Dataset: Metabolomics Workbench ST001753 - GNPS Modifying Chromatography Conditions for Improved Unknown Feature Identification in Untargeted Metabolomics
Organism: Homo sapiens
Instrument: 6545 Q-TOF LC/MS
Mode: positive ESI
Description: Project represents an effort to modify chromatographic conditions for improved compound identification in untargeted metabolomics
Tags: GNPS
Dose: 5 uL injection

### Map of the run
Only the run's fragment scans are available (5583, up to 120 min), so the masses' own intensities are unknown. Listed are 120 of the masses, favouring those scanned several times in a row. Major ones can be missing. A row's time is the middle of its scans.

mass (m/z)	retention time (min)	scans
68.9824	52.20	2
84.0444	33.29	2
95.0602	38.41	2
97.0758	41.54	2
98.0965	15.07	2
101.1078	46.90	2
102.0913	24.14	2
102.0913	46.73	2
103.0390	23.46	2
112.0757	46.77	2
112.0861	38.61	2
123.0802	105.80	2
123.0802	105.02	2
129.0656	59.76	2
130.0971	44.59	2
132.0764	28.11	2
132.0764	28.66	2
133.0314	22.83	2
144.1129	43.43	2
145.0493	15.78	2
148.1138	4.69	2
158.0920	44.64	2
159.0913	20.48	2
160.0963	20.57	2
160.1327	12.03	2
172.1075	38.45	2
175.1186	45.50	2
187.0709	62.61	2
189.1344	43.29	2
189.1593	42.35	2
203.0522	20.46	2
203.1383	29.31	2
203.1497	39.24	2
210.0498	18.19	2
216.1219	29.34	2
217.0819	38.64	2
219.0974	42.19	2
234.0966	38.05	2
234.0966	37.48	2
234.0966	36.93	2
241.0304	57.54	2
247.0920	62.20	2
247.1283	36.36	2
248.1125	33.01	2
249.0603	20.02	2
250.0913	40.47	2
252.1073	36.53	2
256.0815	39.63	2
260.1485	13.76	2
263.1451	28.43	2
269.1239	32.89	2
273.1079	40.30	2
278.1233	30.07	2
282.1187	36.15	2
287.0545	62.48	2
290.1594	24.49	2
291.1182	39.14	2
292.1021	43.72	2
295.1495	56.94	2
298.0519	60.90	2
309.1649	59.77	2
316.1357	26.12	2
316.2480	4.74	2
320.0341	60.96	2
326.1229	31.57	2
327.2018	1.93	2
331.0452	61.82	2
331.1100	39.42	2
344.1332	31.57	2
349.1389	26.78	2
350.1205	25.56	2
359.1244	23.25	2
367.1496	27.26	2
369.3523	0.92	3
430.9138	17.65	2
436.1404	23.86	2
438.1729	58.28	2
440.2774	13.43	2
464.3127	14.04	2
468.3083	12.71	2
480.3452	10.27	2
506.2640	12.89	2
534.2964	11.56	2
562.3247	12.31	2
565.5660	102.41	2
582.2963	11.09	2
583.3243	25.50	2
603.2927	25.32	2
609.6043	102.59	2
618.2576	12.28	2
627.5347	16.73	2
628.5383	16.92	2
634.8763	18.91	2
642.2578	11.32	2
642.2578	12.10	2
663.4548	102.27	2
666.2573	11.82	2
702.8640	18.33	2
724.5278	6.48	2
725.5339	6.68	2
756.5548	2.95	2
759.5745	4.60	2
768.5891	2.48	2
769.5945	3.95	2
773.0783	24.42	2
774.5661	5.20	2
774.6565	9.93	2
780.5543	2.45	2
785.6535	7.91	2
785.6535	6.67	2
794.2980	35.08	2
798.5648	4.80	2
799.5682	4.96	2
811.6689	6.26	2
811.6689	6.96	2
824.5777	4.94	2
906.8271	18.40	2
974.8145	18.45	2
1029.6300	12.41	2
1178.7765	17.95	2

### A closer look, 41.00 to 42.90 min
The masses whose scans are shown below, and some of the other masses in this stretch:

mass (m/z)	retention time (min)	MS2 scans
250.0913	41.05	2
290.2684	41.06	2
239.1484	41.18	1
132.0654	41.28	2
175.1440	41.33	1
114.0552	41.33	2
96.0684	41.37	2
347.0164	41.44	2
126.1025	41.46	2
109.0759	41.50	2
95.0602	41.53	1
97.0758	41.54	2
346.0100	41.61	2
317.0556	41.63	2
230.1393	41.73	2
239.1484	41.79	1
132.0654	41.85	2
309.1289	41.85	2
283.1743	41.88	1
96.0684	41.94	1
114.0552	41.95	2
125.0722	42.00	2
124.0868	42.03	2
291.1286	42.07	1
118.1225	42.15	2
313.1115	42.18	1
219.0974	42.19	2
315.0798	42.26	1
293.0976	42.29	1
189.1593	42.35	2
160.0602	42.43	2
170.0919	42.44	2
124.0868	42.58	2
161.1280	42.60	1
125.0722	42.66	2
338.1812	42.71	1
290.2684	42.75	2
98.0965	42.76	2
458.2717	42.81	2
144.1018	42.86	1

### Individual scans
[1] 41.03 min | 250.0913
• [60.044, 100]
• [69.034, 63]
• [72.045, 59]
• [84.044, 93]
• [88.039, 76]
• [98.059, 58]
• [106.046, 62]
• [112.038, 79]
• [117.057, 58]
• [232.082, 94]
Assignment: Likely formula C9H15NO7 ([M+H]+, ion C9H16NO7+).
Ranked candidates for C9H15NO7 [M+H]+: 14% 5-acetamido-3,5-dideoxy-arabino-hept-2-ulopyranosonic acid, CC(=O)NC1C(O)CC(O)(C(=O)O)OC1CO | 7% CC(=O)NC1C(C(=O)O)OC(CO)C(O)C1O | 6% 3-acetamido-4,6-dihydroxy-5-methoxyoxane-2-carboxylic acid, COC1C(O)OC(C(=O)O)C(NC(C)=O)C1O | 73% other
Assigned peaks: m/z 60.044 C2H6NO+ | m/z 69.034 C4H5O+ | m/z 72.045 C3H6NO+ | m/z 84.044 C4H6NO+ | m/z 88.039 C3H6NO2+ | m/z 98.059 C5H8NO+ | m/z 117.057 C8H7N+• | m/z 232.082 C9H14NO6+ loss of H2O

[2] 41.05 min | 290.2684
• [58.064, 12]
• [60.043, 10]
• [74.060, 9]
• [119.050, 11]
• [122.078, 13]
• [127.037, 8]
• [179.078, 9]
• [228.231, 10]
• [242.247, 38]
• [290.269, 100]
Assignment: Tentative composition C16H36NO3+.

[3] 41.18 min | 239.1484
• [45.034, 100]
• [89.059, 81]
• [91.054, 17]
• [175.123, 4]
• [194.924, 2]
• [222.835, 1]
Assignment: [M+H]+ of C10H22O6, probably pentaethylene glycol, OCCOCCOCCOCCOCCO. Likely class: Organooxygen compounds. This scan alone may not settle the call.
Ranked candidates for C10H22O6 [M+H]+: 70% pentaethylene glycol, OCCOCCOCCOCCOCCO | 30% other
Assigned peaks: m/z 45.034 C2H5O+ | m/z 89.059 C4H9O2+ (piece *CCOCCO) | m/z 91.054 C7H7+

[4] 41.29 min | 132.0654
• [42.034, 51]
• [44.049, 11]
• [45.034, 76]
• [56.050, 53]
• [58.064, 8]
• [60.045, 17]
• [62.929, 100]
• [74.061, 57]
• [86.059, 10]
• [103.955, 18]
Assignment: Likely formula C5H9NO3 ([M+H]+, ion C5H10NO3+).
Ranked candidates for C5H9NO3 [M+H]+: 8% 3-(2-hydroxyethyl)-1,3-oxazolidin-5-one, O=C1CN(CCO)CO1 | 5% 3-(2-hydroxyethyl)-1,3-oxazolidin-4-one, O=C1COCN1CCO | 87% other
Assigned peaks: m/z 42.034 C2H4N+ loss of C3H6O3 | m/z 44.049 C2H6N+ loss of C3H4O3 | m/z 45.034 C2H5O+ loss of C3H5NO2 | m/z 56.050 C3H6N+ loss of C2H4O3 | m/z 58.064 C3H8N+ loss of C2H2O3 | m/z 60.045 C2H6NO+ loss of C3H4O2 | m/z 74.061 C3H8NO+ loss of C2H2O2

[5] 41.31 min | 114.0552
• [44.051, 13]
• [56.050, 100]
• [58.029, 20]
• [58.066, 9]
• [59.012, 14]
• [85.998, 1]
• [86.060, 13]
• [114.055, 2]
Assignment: Likely formula C5H7NO2 ([M+H]+, ion C5H8NO2+).
Ranked candidates for C5H7NO2 [M+H]+: 18% N-Methylsuccinimide, CN1C(=O)CCC1=O | 3% 2-ethylidene-1,3-oxazolidin-4-one, CC=C1NC(=O)CO1 | 79% other
Assigned peaks: m/z 56.050 C3H6N+ loss of C2H2O2 | m/z 58.029 C2H4NO+ loss of C3H4O | m/z 58.066 C3H8N+ loss of C2O2 | m/z 59.012 C2H3O2+ loss of C3H5N | m/z 86.060 C4H8NO+ loss of CO | m/z 114.055 C5H8NO2+ (precursor)

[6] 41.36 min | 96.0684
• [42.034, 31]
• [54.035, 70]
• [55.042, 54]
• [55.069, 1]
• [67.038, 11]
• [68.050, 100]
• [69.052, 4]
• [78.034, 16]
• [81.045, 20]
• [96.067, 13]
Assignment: Fragments with one fitting formula: 81.045 C4H5N2+, 68.050 C4H6N+, 54.035 C3H4N+, 42.034 C2H4N+. No formula scored well. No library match.

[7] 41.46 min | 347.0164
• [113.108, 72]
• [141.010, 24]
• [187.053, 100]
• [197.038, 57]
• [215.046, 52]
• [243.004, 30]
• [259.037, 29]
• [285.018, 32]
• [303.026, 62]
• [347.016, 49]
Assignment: Precursor loses CO2 to 303.026. Fragments with one fitting formula: 113.108 C6H13N2+. No formula scored well. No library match.

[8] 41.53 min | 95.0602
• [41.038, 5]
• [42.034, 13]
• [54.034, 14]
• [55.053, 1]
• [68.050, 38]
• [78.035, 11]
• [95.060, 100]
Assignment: Composition C5H7N2+; not identified further.
Assigned peaks: m/z 41.038 C3H5+ loss of C2H2N2 | m/z 42.034 C2H4N+ loss of C3H3N | m/z 54.034 C3H4N+ loss of C2H3N | m/z 68.050 C4H6N+ loss of HCN | m/z 78.035 C5H4N+ loss of NH3 | m/z 95.060 C5H7N2+ (precursor)

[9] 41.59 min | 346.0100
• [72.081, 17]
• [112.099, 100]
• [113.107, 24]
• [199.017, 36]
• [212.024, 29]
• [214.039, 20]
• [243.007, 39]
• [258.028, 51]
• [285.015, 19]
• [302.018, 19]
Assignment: Fragments with one fitting formula: 113.107 C6H13N2+, 72.081 C4H10N+. No formula scored well. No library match.

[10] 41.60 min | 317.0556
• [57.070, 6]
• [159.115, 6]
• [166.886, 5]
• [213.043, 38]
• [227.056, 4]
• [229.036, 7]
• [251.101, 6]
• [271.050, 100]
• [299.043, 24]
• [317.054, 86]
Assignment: Precursor loses CH2O2 to 271.050. Fragments with one fitting formula: 57.070 C4H9+. Tentative formulas, best first: C10H13N4O6S+ 0.09. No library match.

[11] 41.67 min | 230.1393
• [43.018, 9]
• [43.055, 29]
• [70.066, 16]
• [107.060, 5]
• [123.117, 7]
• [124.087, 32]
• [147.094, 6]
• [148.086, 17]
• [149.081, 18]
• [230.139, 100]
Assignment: Composition C12H16N5+; not identified further. Likely class: Diazines. This scan alone may not settle the call.
Assigned peaks: m/z 43.055 C3H7+ | m/z 70.066 C4H8N+ | m/z 107.060 C6H7N2+ | m/z 124.087 C6H10N3+ | m/z 230.139 C12H16N5+ (precursor)

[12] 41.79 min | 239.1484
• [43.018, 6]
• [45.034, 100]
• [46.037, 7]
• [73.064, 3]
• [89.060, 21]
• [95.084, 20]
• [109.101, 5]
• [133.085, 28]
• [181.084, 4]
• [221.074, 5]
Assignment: [M+H]+ of C10H22O6; probably pentaethylene glycol, OCCOCCOCCOCCOCCO or a near isomer. Likely class: Organooxygen compounds.
Ranked candidates for C10H22O6 [M+H]+: 37% pentaethylene glycol, OCCOCCOCCOCCOCCO | 63% other
Assigned peaks: m/z 43.018 C2H3O+ | m/z 45.034 C2H5O+ | m/z 89.060 C4H9O2+ | m/z 95.084 C7H11+ | m/z 109.101 C8H13+ | m/z 133.085 C6H13O3+

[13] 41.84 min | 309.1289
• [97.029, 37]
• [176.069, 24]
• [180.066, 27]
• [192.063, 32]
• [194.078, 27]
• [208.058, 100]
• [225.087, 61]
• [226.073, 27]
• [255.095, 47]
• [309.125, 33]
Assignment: Tentatively NC(=O)CCC(NCC(=O)C(O)C(O)C(O)CO)C(=O)O or a related isomer (C11H20N2O8, [M+H]+). Likely class: Carboxylic acids and derivatives.
Ranked candidates for C11H20N2O8 [M+H]+: 45% NC(=O)CCC(NCC(=O)C(O)C(O)C(O)CO)C(=O)O | 3% NC(=O)CCC(NC(C=O)C(O)C(O)C(O)CO)C(=O)O (in silico) | 52% other
Assigned peaks: m/z 97.029 C5H5O2+ | m/z 176.069 C10H10NO2+ | m/z 180.066 C9H10NO3+ | m/z 225.087 C10H13N2O4+

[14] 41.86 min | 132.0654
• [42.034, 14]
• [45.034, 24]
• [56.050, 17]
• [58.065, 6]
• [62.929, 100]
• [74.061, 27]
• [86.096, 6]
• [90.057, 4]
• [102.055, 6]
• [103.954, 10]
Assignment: Likely formula C5H9NO3 ([M+H]+, ion C5H10NO3+). Much of the strong signal is not assigned to this ion.

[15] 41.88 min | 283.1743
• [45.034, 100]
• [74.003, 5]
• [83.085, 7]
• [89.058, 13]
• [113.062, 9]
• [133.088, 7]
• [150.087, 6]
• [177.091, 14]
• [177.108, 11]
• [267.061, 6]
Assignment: [M+H]+ of C12H26O7, probably Hexaethylene glycol, OCCOCCOCCOCCOCCOCCO. Likely class: Organooxygen compounds. This scan alone may not settle the call.
Ranked candidates for C12H26O7 [M+H]+: 81% Hexaethylene glycol, OCCOCCOCCOCCOCCOCCO | 19% other
Assigned peaks: m/z 45.034 C2H5O+ | m/z 83.085 C6H11+

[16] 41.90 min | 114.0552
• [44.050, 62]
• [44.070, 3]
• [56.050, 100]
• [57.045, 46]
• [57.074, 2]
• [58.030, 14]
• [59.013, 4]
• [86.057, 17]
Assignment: Likely formula C5H7NO2 ([M+H]+, ion C5H8NO2+).
Ranked candidates for C5H7NO2 [M+H]+: 17% N-Methylsuccinimide, CN1C(=O)CCC1=O | 3% 2-ethylidene-1,3-oxazolidin-4-one, CC=C1NC(=O)CO1 | 80% other
Assigned peaks: m/z 44.050 C2H6N+ loss of C3H2O2 | m/z 56.050 C3H6N+ loss of C2H2O2

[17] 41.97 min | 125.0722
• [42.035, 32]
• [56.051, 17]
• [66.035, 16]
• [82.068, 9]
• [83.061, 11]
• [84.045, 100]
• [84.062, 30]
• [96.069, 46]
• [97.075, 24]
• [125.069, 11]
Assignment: Composition C6H9N2O+; not identified further.
Assigned peaks: m/z 66.035 C4H4N+ loss of C2H5NO | m/z 83.061 C4H7N2+ loss of C2H2O | m/z 84.045 C4H6NO+ loss of C2H3N | m/z 97.075 C5H9N2+ loss of CO

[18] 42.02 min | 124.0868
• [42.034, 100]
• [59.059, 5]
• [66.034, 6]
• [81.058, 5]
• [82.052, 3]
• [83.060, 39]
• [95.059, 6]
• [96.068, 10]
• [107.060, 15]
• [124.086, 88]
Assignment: Composition C6H10N3+; not identified further.
Assigned peaks: m/z 42.034 C2H4N+ loss of C4H6N2 | m/z 59.059 C2H7N2+ loss of C4H3N | m/z 66.034 C4H4N+ loss of C2H6N2 | m/z 83.060 C4H7N2+ loss of C2H3N | m/z 107.060 C6H7N2+ loss of NH3 | m/z 124.086 C6H10N3+ (precursor)

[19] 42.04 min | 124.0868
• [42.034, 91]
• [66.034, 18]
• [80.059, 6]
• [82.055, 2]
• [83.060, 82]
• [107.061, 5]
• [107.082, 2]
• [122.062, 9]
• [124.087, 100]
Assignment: Composition C6H10N3+; not identified further.
Assigned peaks: m/z 42.034 C2H4N+ loss of C4H6N2 | m/z 66.034 C4H4N+ loss of C2H6N2 | m/z 83.060 C4H7N2+ loss of C2H3N | m/z 124.087 C6H10N3+ (precursor)

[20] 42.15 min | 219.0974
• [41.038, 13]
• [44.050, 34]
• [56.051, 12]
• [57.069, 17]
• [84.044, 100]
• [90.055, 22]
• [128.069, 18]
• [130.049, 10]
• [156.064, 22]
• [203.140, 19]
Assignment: [M+H]+ of C8H14N2O5. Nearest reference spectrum Gamma-Glutamylalanine, CC(NC(=O)CCC(N)C(=O)O)C(=O)O; the fit is partial, so an isomer is as likely. Compound class: Organic acids and derivatives > Carboxylic acids and derivatives.
Assigned peaks: m/z 41.038 C3H5+ | m/z 44.050 C2H6N+ | m/z 84.044 C4H6NO+ | m/z 90.055 C3H8NO2+ | m/z 130.049 C5H8NO3+ loss of C3H7NO2

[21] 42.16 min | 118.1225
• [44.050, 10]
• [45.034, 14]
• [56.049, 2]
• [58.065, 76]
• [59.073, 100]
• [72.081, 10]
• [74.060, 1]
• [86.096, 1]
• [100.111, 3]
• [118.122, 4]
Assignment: Composition C6H16NO+; not identified further. Likely class: Organonitrogen compounds.
Assigned peaks: m/z 44.050 C2H6N+ loss of C4H10O | m/z 45.034 C2H5O+ loss of C4H11N | m/z 58.065 C3H8N+ loss of C3H8O | m/z 72.081 C4H10N+ loss of C2H6O | m/z 118.122 C6H16NO+ (precursor)

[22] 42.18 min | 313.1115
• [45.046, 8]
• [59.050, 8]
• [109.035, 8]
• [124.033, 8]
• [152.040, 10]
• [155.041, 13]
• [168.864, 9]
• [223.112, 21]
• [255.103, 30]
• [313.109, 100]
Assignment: No formula scored well. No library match.

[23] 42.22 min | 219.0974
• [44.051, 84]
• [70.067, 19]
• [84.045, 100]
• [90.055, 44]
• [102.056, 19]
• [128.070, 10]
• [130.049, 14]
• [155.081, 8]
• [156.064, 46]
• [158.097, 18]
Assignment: [M+H]+ of C8H14N2O5, probably CC(NC(=O)CCC(N)C(=O)O)C(=O)O. This scan alone may not settle the call.
Ranked candidates for C8H14N2O5 [M+H]+: 76% CC(NC(=O)CCC(N)C(=O)O)C(=O)O | 24% other
Assigned peaks: m/z 84.045 C4H6NO+ | m/z 90.055 C3H8NO2+ | m/z 128.070 C6H10NO2+ loss of C2H5NO3 | m/z 155.081 C7H11N2O2+ loss of CH2O2 + H2O | m/z 156.064 C7H10NO3+ loss of CH5NO2

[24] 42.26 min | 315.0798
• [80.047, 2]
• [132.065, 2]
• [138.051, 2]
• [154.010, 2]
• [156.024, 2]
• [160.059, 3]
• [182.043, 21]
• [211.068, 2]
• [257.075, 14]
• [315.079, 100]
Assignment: Formula C10H16N2O8, ion [M+Na]+. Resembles EDTA (O=C(O)CN(CCN(CC(=O)O)CC(=O)O)CC(=O)O) but not peak for peak; possibly an isomer. Belongs to Organic acids and derivatives > Carboxylic acids and derivatives.
Assigned peaks: m/z 182.043 C6H9NNaO4+ | m/z 257.075 C8H14N2NaO6+ loss of C2H2O2 | m/z 315.079 C10H16N2NaO8+ (precursor)

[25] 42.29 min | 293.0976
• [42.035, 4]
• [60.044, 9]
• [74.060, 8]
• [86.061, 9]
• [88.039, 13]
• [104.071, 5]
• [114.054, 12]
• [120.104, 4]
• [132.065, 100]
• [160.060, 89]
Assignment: Neutral formula C10H16N2O8 ([M+H]+); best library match EDTA, SMILES O=C(O)CN(CCN(CC(=O)O)CC(=O)O)CC(=O)O. Belongs to Carboxylic acids and derivatives.
Assigned peaks: m/z 60.044 C2H6NO+ | m/z 74.060 C3H8NO+ | m/z 86.061 C4H8NO+ | m/z 88.039 C3H6NO2+ | m/z 104.071 C4H10NO2+ | m/z 132.065 C5H10NO3+ | m/z 160.060 C6H10NO4+ (piece *CCN(CC(=O)O)CC(=O)O)

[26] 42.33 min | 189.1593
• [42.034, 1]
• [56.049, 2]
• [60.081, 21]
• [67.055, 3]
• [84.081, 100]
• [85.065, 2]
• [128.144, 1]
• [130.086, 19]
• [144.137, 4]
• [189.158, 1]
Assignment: [M+H]+, C9H20N2O2, C[N+](C)(C)CCCCC(N)C(=O)[O-], Nepsilon,nepsilon,nepsilon-trimethyllysine [level 2].
Assigned peaks: m/z 56.049 C3H6N+ | m/z 60.081 C3H10N+ protonated trimethylamine | m/z 67.055 C5H7+ | m/z 84.081 C5H10N+ | m/z 85.065 C5H9O+ | m/z 130.086 C6H12NO2+ loss of C3H9N | m/z 189.158 C9H21N2O2+ (precursor)

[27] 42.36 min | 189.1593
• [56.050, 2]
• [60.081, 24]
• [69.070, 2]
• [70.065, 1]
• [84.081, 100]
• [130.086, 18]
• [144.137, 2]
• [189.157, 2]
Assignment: Neutral formula C9H20N2O2 ([M+H]+); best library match Nepsilon,nepsilon,nepsilon-trimethyllysine, SMILES C[N+](C)(C)CCCCC(N)C(=O)[O-]. Belongs to Carboxylic acids and derivatives.
Assigned peaks: m/z 56.050 C3H6N+ | m/z 60.081 C3H10N+ protonated trimethylamine | m/z 69.070 C5H9+ | m/z 84.081 C5H10N+ | m/z 130.086 C6H12NO2+ loss of C3H9N | m/z 144.137 C8H18NO+ loss of CH3NO

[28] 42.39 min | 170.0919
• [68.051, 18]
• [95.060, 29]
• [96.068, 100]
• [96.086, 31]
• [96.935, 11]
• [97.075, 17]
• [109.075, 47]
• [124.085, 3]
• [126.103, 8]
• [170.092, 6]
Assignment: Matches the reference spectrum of 3-methylhistidine. Formula C7H11N3O2, ion [M+H]+, structure Cn1cncc1CC(N)C(=O)O.
Assigned peaks: m/z 95.060 C5H7N2+ (piece *Cc1cncn1C) | m/z 97.075 C5H9N2+ (piece *Cc1cncn1C) | m/z 109.075 C6H9N2+ loss of CH3NO2 | m/z 126.103 C6H12N3+ loss of CO2 | m/z 170.092 C7H12N3O2+ (precursor)

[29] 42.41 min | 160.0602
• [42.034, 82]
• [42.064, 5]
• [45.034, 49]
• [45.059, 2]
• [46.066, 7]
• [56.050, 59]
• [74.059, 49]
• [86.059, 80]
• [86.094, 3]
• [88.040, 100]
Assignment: Likely formula C6H9NO4 ([M+H]+, ion C6H10NO4+). Likely class: Carboxylic acids and derivatives.
Ranked candidates: 16% 2-(2-oxomorpholin-4-yl)acetic acid, O=C(O)CN1CCOC(=O)C1 as [M+H]+ | 16% N-(2-hydroxyethyl)iminodiacetic acid, O=C(O)CN(CCO)CC(=O)O as [M+H-H2O]+ | 7% 4-(2-hydroxyethyl)morpholine-2,5-dione, O=C1CN(CCO)C(=O)CO1 as [M+H]+ | 61% other
Assigned peaks: m/z 42.034 C2H4N+ | m/z 45.034 C2H5O+ | m/z 46.066 C2H8N+ | m/z 56.050 C3H6N+ | m/z 74.059 C3H8NO+ loss of C3H2O3

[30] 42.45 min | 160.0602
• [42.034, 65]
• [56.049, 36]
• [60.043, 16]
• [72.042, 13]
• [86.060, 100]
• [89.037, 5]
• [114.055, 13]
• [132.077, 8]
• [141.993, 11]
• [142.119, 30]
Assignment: Likely formula C6H9NO4 ([M+H]+, ion C6H10NO4+).
Ranked candidates for C6H9NO4 [M+H]+: 16% 2-[bis(2-oxoethyl)amino]acetic acid, O=CCN(CC=O)CC(=O)O | 8% 2-(2-oxomorpholin-4-yl)acetic acid, O=C(O)CN1CCOC(=O)C1 | 76% other
Assigned peaks: m/z 42.034 C2H4N+ | m/z 56.049 C3H6N+ | m/z 86.060 C4H8NO+ loss of C2H2O3 | m/z 114.055 C5H8NO2+ loss of CH2O2

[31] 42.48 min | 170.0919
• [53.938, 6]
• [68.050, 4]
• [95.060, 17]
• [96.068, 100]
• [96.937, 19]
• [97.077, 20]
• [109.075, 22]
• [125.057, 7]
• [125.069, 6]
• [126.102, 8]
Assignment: Level 2: 3-methylhistidine | C7H11N3O2 | [M+H]+ | C(c1cncn1C)C(N)C(=O)O.
Assigned peaks: m/z 68.050 C4H6N+ | m/z 95.060 C5H7N2+ (piece *Cc1cncn1C) | m/z 97.077 C5H9N2+ (piece *Cc1cncn1C) | m/z 109.075 C6H9N2+ loss of CH3NO2 | m/z 126.102 C6H12N3+ loss of CO2

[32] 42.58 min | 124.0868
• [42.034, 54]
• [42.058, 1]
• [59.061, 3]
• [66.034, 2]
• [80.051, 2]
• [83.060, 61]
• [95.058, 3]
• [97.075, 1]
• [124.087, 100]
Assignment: Composition C6H10N3+; not identified further.
Assigned peaks: m/z 42.034 C2H4N+ loss of C4H6N2 | m/z 59.061 C2H7N2+ loss of C4H3N | m/z 83.060 C4H7N2+ loss of C2H3N | m/z 124.087 C6H10N3+ (precursor)

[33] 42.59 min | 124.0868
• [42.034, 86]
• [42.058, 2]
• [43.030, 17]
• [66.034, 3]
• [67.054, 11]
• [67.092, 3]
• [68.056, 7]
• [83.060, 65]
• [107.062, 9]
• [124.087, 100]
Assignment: Composition C6H10N3+; not identified further.
Assigned peaks: m/z 42.034 C2H4N+ loss of C4H6N2 | m/z 67.054 C5H7+ loss of CH3N3 | m/z 83.060 C4H7N2+ loss of C2H3N | m/z 124.087 C6H10N3+ (precursor)

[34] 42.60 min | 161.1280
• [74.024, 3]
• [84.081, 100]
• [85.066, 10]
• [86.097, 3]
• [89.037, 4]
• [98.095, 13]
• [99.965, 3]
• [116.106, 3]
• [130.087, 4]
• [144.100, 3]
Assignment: [M+H]+ of N-Methyllysine (C7H16N2O2); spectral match. CNCCCCC(N)C(=O)O. Compound class: Carboxylic acids and derivatives.
Assigned peaks: m/z 74.024 C2H4NO2+ loss of C5H13N | m/z 84.081 C5H10N+ loss of C2H7NO2 | m/z 98.095 C6H12N+ loss of CH5NO2 | m/z 116.106 C6H14NO+ loss of CH3NO

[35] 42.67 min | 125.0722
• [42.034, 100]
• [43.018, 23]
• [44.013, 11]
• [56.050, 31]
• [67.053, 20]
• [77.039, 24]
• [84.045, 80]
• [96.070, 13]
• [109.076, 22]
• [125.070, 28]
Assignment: Composition C6H9N2O+; not identified further.
Assigned peaks: m/z 42.034 C2H4N+ loss of C4H5NO | m/z 43.018 C2H3O+ loss of C4H6N2 | m/z 44.013 CH2NO+ loss of C5H7N | m/z 56.050 C3H6N+ loss of C3H3NO | m/z 67.053 C5H7+ loss of CH2N2O | m/z 84.045 C4H6NO+ loss of C2H3N | m/z 125.070 C6H9N2O+ (precursor)

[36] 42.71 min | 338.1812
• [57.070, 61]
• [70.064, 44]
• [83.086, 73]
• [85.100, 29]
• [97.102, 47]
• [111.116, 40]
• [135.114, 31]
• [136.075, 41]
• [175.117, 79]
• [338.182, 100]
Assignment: Likely formula C15H23N5O4 ([M+H]+, ion C15H24N5O4+).
Ranked candidates for C15H23N5O4 [M+H]+: 47% Kyotorphin, N=C(N)NCCCC(NC(=O)C(N)Cc1ccc(O)cc1)C(=O)O | 8% Arginyltyrosine, N=C(N)NCCCC(N)C(=O)NC(Cc1ccc(O)cc1)C(=O)O | 45% other
Assigned peaks: m/z 57.070 C4H9+ | m/z 70.064 C4H8N+ | m/z 83.086 C6H11+ | m/z 111.116 C8H15+ | m/z 136.075 C8H10NO+ | m/z 338.182 C15H24N5O4+ (precursor)

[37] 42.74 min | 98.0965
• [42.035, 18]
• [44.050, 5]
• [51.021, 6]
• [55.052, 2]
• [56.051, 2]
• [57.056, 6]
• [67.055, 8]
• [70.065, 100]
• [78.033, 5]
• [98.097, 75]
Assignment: Composition C6H12N+; not identified further.
Ranked candidates: 10% 1-methylpiperidin-3-ol, CN1CCCC(O)C1 as [M+H-H2O]+ | 5% 1-methyl-1-azoniabicyclo[3.1.0]hexane, C[N+]12CCCC1C2 as [M]+ | 3% 1-ethyl-3,4-dihydro-2H-pyrrol-1-ium, CC[N+]1=CCCC1 as [M]+ | 82% other
Assigned peaks: m/z 42.035 C2H4N+ loss of C4H8 | m/z 44.050 C2H6N+ loss of C4H6 | m/z 67.055 C5H7+ loss of CH5N | m/z 70.065 C4H8N+ loss of C2H4 | m/z 98.097 C6H12N+ (precursor)

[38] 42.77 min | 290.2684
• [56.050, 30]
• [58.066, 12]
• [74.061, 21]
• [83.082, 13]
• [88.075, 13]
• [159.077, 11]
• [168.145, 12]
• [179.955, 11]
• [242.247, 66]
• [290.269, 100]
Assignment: Composition C16H36NO3+; not identified further.
Assigned peaks: m/z 56.050 C3H6N+ | m/z 88.075 C4H10NO+ | m/z 242.247 C15H32NO+ loss of CH4O2 | m/z 290.269 C16H36NO3+ (precursor)

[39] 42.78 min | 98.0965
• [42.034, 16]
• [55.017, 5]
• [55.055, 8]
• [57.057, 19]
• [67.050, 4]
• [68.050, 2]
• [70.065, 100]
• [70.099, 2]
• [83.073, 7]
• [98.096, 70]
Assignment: Composition C6H12N+; not identified further.
Ranked candidates: 10% 1-methylpiperidin-3-ol, CN1CCCC(O)C1 as [M+H-H2O]+ | 5% 1-methyl-1-azoniabicyclo[3.1.0]hexane, C[N+]12CCCC1C2 as [M]+ | 3% 1-ethyl-3,4-dihydro-2H-pyrrol-1-ium, CC[N+]1=CCCC1 as [M]+ | 82% other
Assigned peaks: m/z 42.034 C2H4N+ loss of C4H8 | m/z 55.055 C4H7+ loss of C2H5N | m/z 70.065 C4H8N+ loss of C2H4 | m/z 98.096 C6H12N+ (precursor)

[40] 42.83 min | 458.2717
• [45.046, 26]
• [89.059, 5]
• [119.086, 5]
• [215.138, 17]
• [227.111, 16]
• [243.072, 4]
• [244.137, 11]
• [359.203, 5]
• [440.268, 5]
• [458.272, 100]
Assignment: Likely formula C19H35N7O6 ([M+H]+, ion C19H36N7O6+). Likely class: Polypeptides.
Ranked candidates for C19H35N7O6 [M+H]+: 16% CC(C)C(NC(=O)C1CCCN1C(=O)C(CCCNC(=N)N)NC(=O)C(N)CO)C(=O)O (in silico) | 84% other
Assigned peaks: m/z 89.059 C4H9O2+ | m/z 119.086 C9H11+ | m/z 215.138 C10H19N2O3+ | m/z 243.072 C8H11N4O5+ | m/z 359.203 C14H27N6O5+ loss of C5H9NO | m/z 458.272 C19H36N7O6+ (precursor)

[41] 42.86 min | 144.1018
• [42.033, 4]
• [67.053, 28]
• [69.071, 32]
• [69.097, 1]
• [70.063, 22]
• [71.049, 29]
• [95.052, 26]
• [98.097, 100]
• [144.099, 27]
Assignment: Composition C7H14NO2+; not identified further. Likely class: Carboxylic acids and derivatives.
Assigned peaks: m/z 42.033 C2H4N+ | m/z 67.053 C5H7+ loss of C2H7NO2 | m/z 69.071 C5H9+ loss of C2H5NO2 | m/z 71.049 C4H7O+ loss of C3H7NO | m/z 98.097 C6H12N+ loss of CH2O2

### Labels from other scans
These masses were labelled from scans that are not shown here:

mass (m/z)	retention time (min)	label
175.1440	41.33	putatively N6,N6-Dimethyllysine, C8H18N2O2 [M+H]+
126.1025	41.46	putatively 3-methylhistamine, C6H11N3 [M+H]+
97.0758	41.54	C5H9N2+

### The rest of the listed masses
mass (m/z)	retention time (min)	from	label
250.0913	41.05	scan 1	probably C9H15NO7 [M+H]+
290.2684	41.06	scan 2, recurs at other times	tentatively C16H36NO3+ (perhaps background, or a peak's tail)
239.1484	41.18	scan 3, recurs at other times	likely pentaethylene glycol, C10H22O6 [M+H]+, usually a lab contaminant (perhaps background, or a peak's tail)
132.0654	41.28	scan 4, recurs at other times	probably C5H9NO3 [M+H]+ (perhaps background, or a peak's tail)
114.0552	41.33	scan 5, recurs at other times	probably C5H7NO2 [M+H]+ (perhaps background, or a peak's tail)
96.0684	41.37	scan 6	not assigned
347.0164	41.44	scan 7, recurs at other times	not assigned (perhaps background, or a peak's tail)
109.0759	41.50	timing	probably [M+H-NH3]+ of the molecule that gives 126.1025 (putatively 3-methylhistamine)
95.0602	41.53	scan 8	C5H7N2+
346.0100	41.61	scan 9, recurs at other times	not assigned (perhaps background, or a peak's tail)
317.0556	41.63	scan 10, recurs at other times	not assigned (perhaps background, or a peak's tail)
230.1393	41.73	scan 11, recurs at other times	probably C12H16N5+ (perhaps background, or a peak's tail)
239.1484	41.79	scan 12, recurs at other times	likely pentaethylene glycol or an isomer, C10H22O6 [M+H]+, usually a lab contaminant (perhaps background, or a peak's tail)
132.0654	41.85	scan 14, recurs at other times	probably C5H9NO3 [M+H]+ (the spectrum may be mixed) (perhaps background, or a peak's tail)
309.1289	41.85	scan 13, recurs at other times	tentatively NC(=O)CCC(NCC(=O)C(O)C(O)C(O)CO)C(=O)O or an isomer, C11H20N2O8 [M+H]+ (perhaps background, or a peak's tail)
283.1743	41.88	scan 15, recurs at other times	likely Hexaethylene glycol, C12H26O7 [M+H]+, usually a lab contaminant (perhaps background, or a peak's tail)
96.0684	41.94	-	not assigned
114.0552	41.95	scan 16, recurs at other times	probably C5H7NO2 [M+H]+ (perhaps background, or a peak's tail)
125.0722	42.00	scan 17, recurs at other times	C6H9N2O+ (perhaps background, or a peak's tail)
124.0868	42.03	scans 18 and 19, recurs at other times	C6H10N3+ (perhaps background, or a peak's tail)
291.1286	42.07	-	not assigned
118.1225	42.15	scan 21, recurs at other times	C6H16NO+ (perhaps background, or a peak's tail)
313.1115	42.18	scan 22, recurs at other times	not assigned (perhaps background, or a peak's tail)
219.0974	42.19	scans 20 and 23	likely CC(NC(=O)CCC(N)C(=O)O)C(=O)O, C8H14N2O5 [M+H]+
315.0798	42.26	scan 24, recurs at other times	tentatively EDTA or an isomer, C10H16N2O8 [M+Na]+, usually a lab contaminant (perhaps background, or a peak's tail)
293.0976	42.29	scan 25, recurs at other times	putatively EDTA, C10H16N2O8 [M+H]+, usually a lab contaminant (perhaps background, or a peak's tail)
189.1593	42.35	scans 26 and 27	putatively Nepsilon,nepsilon,nepsilon-trimethyllysine, C9H20N2O2 [M+H]+
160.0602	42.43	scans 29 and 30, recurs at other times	probably C6H9NO4 [M+H]+ (perhaps background, or a peak's tail)
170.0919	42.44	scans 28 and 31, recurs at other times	putatively 3-methylhistidine, C7H11N3O2 [M+H]+ (perhaps background, or a peak's tail)
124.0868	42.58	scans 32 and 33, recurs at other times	C6H10N3+ (perhaps background, or a peak's tail)
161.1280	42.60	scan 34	putatively N-Methyllysine, C7H16N2O2 [M+H]+
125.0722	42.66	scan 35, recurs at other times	C6H9N2O+ (perhaps background, or a peak's tail)
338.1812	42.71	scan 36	probably C15H23N5O4 [M+H]+
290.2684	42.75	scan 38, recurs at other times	C16H36NO3+ (perhaps background, or a peak's tail)
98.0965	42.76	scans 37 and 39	C6H12N+
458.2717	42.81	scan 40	probably C19H35N7O6 [M+H]+
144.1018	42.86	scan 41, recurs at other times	C7H14NO2+ (perhaps background, or a peak's tail)

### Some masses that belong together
- At 41.46 min, 2 masses probably come from one molecule, putatively 3-methylhistamine (C6H11N3): 126.1025 [M+H]+ and 109.0759 [M+H-NH3]+.